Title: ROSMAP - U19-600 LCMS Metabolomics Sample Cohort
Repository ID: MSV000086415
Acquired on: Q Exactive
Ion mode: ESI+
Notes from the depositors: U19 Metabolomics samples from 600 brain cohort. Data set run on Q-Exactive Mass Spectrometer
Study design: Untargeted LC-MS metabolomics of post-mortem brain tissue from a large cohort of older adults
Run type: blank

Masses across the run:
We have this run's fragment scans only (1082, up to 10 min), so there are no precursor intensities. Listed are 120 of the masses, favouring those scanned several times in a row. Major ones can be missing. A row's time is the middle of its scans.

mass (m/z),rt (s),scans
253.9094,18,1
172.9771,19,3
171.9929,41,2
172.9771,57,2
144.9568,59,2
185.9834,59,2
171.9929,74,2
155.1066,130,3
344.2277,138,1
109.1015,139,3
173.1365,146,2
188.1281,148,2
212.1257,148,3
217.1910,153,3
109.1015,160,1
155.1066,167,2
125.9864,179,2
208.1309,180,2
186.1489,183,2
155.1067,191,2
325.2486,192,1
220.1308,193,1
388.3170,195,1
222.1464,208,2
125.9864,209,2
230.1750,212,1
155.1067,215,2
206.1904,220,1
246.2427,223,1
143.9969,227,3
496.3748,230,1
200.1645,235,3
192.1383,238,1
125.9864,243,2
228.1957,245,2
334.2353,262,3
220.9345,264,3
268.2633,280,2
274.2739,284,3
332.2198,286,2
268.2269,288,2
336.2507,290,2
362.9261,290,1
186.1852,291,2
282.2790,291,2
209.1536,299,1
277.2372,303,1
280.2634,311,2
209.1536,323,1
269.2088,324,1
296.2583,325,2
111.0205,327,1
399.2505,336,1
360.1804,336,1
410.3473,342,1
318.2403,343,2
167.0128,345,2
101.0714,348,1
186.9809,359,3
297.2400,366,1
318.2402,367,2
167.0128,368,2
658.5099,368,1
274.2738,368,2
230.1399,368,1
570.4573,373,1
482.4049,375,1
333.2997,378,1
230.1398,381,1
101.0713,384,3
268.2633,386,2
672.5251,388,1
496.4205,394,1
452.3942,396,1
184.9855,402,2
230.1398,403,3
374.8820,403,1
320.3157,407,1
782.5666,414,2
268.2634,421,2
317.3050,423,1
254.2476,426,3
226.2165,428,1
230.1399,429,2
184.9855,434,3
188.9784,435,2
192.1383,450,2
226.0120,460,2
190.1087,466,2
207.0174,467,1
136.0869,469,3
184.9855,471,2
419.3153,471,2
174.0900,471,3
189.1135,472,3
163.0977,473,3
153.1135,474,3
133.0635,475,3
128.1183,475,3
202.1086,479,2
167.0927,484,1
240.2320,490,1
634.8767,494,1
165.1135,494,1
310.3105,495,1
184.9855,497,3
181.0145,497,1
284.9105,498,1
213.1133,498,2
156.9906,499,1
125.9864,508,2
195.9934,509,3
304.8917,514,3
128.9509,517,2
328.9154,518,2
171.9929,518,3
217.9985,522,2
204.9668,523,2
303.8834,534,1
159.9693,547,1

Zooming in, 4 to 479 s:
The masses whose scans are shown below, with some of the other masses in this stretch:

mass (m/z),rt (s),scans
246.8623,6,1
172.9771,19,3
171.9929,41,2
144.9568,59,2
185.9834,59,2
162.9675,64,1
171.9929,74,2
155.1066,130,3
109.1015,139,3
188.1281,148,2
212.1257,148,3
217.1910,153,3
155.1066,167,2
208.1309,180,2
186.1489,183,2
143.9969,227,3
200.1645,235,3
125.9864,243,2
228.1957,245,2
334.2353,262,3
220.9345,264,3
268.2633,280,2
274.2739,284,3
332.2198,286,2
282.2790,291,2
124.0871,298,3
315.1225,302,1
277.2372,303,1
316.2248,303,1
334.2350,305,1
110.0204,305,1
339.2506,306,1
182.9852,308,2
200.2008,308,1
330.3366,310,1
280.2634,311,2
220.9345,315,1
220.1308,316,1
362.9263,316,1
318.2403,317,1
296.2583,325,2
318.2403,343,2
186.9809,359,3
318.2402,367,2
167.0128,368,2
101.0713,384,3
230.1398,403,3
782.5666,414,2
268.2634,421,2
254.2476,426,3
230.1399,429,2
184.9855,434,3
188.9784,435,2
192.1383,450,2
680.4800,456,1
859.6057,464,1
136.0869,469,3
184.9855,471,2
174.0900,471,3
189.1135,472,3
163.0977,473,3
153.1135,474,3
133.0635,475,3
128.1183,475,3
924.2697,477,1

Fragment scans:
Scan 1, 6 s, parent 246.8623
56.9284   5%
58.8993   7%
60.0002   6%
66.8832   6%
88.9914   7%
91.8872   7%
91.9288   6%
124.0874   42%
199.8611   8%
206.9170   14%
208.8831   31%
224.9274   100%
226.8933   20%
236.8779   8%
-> Reads as inorganic or metal-containing ion. (p = 0.80)

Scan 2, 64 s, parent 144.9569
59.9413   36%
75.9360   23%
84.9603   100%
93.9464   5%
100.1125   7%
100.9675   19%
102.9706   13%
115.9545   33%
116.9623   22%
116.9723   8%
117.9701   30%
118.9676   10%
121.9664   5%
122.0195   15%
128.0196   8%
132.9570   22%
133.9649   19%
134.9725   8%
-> Reads as inorganic or metal-containing ion. (p = 0.80)

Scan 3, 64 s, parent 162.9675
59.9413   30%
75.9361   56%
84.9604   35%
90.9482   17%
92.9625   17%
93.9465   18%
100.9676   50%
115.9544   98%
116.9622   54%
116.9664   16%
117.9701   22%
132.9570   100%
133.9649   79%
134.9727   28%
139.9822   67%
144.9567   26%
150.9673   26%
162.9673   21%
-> Reads as inorganic or metal-containing ion. (p = 0.80)

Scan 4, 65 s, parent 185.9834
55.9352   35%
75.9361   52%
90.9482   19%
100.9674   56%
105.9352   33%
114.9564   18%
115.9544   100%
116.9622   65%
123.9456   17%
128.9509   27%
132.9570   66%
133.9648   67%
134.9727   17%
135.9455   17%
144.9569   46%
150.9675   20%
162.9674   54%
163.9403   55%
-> Reads as inorganic or metal-containing ion. (p = 0.80)

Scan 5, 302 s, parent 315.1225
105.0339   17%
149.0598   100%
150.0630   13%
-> [M+H]+ of C18H18O5, probably Diethylene glycol dibenzoate, O=C(OCCOCCOC(=O)c1ccccc1)c1ccccc1. (p = 0.83).
Annotated peaks:
149.0598 C9H9O2+
105.0339 C7H5O+ benzoyl
Candidates for C18H18O5 [M+H]+, with the chance of each:
Diethylene glycol dibenzoate, O=C(OCCOCCOC(=O)c1ccccc1)c1ccccc1, p=83%
something else, p=17%

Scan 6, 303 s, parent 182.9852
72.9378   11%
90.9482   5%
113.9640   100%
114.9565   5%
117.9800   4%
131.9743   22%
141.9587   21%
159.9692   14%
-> Reads as inorganic or metal-containing ion. (p = 0.80)

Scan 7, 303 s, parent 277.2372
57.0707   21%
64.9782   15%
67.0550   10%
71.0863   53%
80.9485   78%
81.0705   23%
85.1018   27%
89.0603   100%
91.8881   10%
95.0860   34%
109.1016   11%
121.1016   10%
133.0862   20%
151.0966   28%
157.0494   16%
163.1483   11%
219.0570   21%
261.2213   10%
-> Tentatively 2-[2-(2-nonoxyethoxy)ethoxy]ethanol, CCCCCCCCCOCCOCCOCCO (C15H32O4, [M+H]+). (p = 0.66). Likely class: Organooxygen compounds.
Annotated peaks:
163.1483 C12H19+
151.0966 C6H15O4+
121.1016 C9H13+
109.1016 C8H13+
95.0860 C7H11+
85.1018 C6H13+
81.0705 C6H9+
71.0863 C5H11+
67.0550 C5H7+
57.0707 C4H9+
Candidates for C15H32O4 [M+H]+, with the chance of each:
2-[2-(2-nonoxyethoxy)ethoxy]ethanol, CCCCCCCCCOCCOCCOCCO, p=66%
something else, p=34%

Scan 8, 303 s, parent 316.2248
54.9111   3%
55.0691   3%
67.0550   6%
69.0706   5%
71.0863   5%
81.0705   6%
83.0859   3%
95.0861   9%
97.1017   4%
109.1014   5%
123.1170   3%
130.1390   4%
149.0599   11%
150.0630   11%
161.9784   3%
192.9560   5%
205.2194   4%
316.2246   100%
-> Ion formula C18H31NNaO2+; adduct and structure open. This ion alone may not settle the call. (p = 0.98).
Annotated peaks:
316.2246 C18H31NNaO2+ (precursor)
149.0599 C9H9O2+
123.1170 C9H15+
109.1014 C8H13+
97.1017 C7H13+
95.0861 C7H11+
83.0859 C6H11+
81.0705 C6H9+
71.0863 C5H11+
69.0706 C5H9+
67.0550 C5H7+

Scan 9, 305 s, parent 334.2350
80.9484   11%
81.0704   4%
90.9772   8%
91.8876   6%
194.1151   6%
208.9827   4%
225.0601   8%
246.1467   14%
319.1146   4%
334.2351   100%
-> Best ion formula, uncertain: C18H33NNaO3+. This ion alone may not settle the call.

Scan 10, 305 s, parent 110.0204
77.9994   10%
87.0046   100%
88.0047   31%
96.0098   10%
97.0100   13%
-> Reads as inorganic or metal-containing ion. (p = 0.91)

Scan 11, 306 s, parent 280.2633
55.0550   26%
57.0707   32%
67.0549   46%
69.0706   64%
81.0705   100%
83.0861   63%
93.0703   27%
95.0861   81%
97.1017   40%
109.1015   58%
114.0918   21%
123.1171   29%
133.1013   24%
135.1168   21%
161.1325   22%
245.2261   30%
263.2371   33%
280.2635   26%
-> Tentatively the lipid FA 18:2 amide (C18H33NO, [M+H]+). (p = 0.66).
Annotated peaks:
280.2635 C18H34NO+ (precursor)
263.2371 C18H31O+ (NH3 lost)
245.2261 C18H29+ (H2O + NH3 lost)
135.1168 C10H15+
133.1013 C10H13+
123.1171 C9H15+
114.0918 C6H12NO+
109.1015 C8H13+
97.1017 C7H13+
95.0861 C7H11+
93.0703 C7H9+
83.0861 C6H11+
81.0705 C6H9+
69.0706 C5H9+
67.0549 C5H7+
57.0707 C4H9+
55.0550 C4H7+

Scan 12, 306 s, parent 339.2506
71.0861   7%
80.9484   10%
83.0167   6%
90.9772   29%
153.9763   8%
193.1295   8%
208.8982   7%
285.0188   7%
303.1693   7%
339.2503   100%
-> Ion formula C18H36NaO4+; adduct and structure open. A better scan would help confirm this.

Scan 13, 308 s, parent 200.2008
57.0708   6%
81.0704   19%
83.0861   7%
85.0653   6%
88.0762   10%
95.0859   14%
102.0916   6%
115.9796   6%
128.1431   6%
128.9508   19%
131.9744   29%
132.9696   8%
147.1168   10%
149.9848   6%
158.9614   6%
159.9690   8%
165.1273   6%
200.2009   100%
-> Ion formula C12H26NO+; adduct and structure open. A better scan would help confirm this.

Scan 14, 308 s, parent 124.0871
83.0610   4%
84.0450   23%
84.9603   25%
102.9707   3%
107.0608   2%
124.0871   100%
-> Best ion formula, uncertain: C6H10N3+. A better scan would help confirm this.

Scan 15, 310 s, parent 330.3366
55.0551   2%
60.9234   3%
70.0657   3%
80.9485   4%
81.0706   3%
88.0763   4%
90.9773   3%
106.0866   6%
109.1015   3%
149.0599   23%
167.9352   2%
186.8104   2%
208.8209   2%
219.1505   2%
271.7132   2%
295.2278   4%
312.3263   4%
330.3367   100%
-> Ion formula C20H44NO2+; adduct and structure open.

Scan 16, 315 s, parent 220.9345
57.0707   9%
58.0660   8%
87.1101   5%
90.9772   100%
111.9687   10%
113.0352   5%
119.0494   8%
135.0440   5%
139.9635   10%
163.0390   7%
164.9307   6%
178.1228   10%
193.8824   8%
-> Reads as inorganic or metal-containing ion. (p = 0.80)

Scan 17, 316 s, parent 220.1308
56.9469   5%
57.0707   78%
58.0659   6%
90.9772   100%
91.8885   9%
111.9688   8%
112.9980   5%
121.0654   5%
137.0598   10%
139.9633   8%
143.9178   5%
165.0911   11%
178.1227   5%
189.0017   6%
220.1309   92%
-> Reads as inorganic or metal-containing ion. A better scan would help confirm this. (p = 0.78)

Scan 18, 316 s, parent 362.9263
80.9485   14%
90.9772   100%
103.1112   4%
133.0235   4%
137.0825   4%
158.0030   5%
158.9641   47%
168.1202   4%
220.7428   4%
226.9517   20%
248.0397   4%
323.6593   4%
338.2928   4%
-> Reads as salt cluster ion. (p = 0.94)

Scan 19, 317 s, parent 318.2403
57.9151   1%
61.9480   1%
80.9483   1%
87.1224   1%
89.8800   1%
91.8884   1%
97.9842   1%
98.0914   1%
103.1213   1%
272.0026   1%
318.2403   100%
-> Ion formula C18H33NNaO2+; adduct and structure open. This ion alone may not settle the call.

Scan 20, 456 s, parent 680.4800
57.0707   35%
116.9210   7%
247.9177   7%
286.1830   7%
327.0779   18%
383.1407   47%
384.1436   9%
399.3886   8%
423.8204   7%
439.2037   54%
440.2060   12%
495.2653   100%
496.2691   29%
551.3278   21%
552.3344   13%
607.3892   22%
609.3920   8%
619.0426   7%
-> Tentatively Tris(2,4-di-tert-butylphenyl)phosphate, CC(C)(C)c1ccc(OP(=O)(Oc2ccc(C(C)(C)C)cc2C(C)(C)C)Oc2ccc(C(C)(C)C)cc2C(C)(C)C)c(C(C)(C)C)c1 (C42H63O4P, [M+NH4]+). (p = 0.57). Likely class: Organic phosphoric acids and derivatives.
Annotated peaks:
551.3278 C34H48O4P+
495.2653 C30H40O4P+
439.2037 C26H32O4P+
383.1407 C22H24O4P+
327.0779 C18H16O4P+
57.0707 C4H9+
Candidates for C42H63O4P [M+NH4]+, with the chance of each:
Tris(2,4-di-tert-butylphenyl)phosphate, CC(C)(C)c1ccc(OP(=O)(Oc2ccc(C(C)(C)C)cc2C(C)(C)C)Oc2ccc(C(C)(C)C)cc2C(C)(C)C)c(C(C)(C)C)c1, p=57%
tris(3,5-ditert-butylphenyl) phosphate, CC(C)(C)c1cc(OP(=O)(Oc2cc(C(C)(C)C)cc(C(C)(C)C)c2)Oc2cc(C(C)(C)C)cc(C(C)(C)C)c2)cc(C(C)(C)C)c1, p=6%
something else, p=37%

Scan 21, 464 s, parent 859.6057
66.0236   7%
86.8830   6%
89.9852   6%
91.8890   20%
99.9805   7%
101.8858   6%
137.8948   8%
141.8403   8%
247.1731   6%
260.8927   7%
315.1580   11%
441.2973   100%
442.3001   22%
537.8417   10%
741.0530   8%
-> [2M+Na]+ of C26H42O4; a weak lead is Diisononyl phthalate, CC(C)CCCCCCOC(=O)c1ccccc1C(=O)OCCCCCCC(C)C or something close to it. (p = 0.54). Likely class: Benzene and substituted derivatives. This ion alone may not settle the call.
Annotated peaks:
441.2973 C26H42NaO4+
315.1580 C17H24NaO4+

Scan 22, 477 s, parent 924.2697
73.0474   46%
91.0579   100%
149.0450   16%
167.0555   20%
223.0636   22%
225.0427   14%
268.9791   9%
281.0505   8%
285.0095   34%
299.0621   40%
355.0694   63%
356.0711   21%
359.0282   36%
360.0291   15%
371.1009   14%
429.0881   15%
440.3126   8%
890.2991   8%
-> Reads as siloxane background ion. (p = 0.95)

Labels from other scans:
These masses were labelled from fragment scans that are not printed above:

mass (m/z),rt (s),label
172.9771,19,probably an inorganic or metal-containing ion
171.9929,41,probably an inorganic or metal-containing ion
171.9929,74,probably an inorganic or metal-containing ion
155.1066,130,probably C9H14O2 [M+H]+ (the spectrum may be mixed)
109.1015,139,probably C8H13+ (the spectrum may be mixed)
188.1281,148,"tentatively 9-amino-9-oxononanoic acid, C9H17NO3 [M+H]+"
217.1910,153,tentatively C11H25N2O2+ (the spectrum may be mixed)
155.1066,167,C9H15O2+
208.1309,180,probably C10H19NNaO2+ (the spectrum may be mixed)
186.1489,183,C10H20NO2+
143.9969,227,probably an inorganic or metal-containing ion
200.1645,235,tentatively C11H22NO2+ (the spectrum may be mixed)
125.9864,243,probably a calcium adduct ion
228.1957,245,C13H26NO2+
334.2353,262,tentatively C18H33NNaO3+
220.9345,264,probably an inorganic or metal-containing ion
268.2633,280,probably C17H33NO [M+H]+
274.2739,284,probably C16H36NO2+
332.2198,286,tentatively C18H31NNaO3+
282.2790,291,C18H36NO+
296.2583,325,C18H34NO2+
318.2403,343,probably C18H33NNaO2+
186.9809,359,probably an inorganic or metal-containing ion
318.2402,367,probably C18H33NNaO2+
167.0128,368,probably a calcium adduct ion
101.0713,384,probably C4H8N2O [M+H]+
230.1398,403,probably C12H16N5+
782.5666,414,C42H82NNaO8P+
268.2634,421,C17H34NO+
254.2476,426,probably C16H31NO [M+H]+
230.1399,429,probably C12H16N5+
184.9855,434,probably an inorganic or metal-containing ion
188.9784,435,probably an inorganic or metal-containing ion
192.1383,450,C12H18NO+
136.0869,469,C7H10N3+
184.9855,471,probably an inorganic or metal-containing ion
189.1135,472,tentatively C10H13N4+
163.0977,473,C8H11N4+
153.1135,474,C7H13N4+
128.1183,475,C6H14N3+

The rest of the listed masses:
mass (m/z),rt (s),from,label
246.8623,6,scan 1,probably an inorganic or metal-containing ion
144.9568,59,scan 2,probably an inorganic or metal-containing ion
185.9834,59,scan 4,probably an inorganic or metal-containing ion
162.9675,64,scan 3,probably an inorganic or metal-containing ion
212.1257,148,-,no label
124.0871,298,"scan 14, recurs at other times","tentatively C6H10N3+ (perhaps background, or a peak's tail)"
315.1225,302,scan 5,"likely Diethylene glycol dibenzoate, C18H18O5 [M+H]+, usually a lab contaminant"
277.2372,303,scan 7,"tentatively 2-[2-(2-nonoxyethoxy)ethoxy]ethanol, C15H32O4 [M+H]+, usually a lab contaminant"
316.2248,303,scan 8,probably C18H31NNaO2+
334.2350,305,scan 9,tentatively C18H33NNaO3+
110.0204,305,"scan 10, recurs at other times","probably an inorganic or metal-containing ion (perhaps background, or a peak's tail)"
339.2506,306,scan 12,probably C18H36NaO4+
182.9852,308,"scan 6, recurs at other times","probably an inorganic or metal-containing ion (perhaps background, or a peak's tail)"
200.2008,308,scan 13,probably C12H26NO+
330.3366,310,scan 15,probably C20H44NO2+
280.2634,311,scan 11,"tentatively FA 18:2 amide, C18H33NO [M+H]+"
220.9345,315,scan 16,probably an inorganic or metal-containing ion
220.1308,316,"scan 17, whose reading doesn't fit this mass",no label
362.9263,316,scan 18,probably a salt cluster ion
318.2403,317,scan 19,probably C18H33NNaO2+
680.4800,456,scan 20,"tentatively Tris(2,4-di-tert-butylphenyl)phosphate, C42H63O4P [M+NH4]+, usually a lab contaminant"
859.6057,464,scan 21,"tentatively Diisononyl phthalate or an isomer, C26H42O4 [2M+Na]+, usually a lab contaminant"
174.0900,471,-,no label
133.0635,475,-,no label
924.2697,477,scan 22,probably a siloxane background ion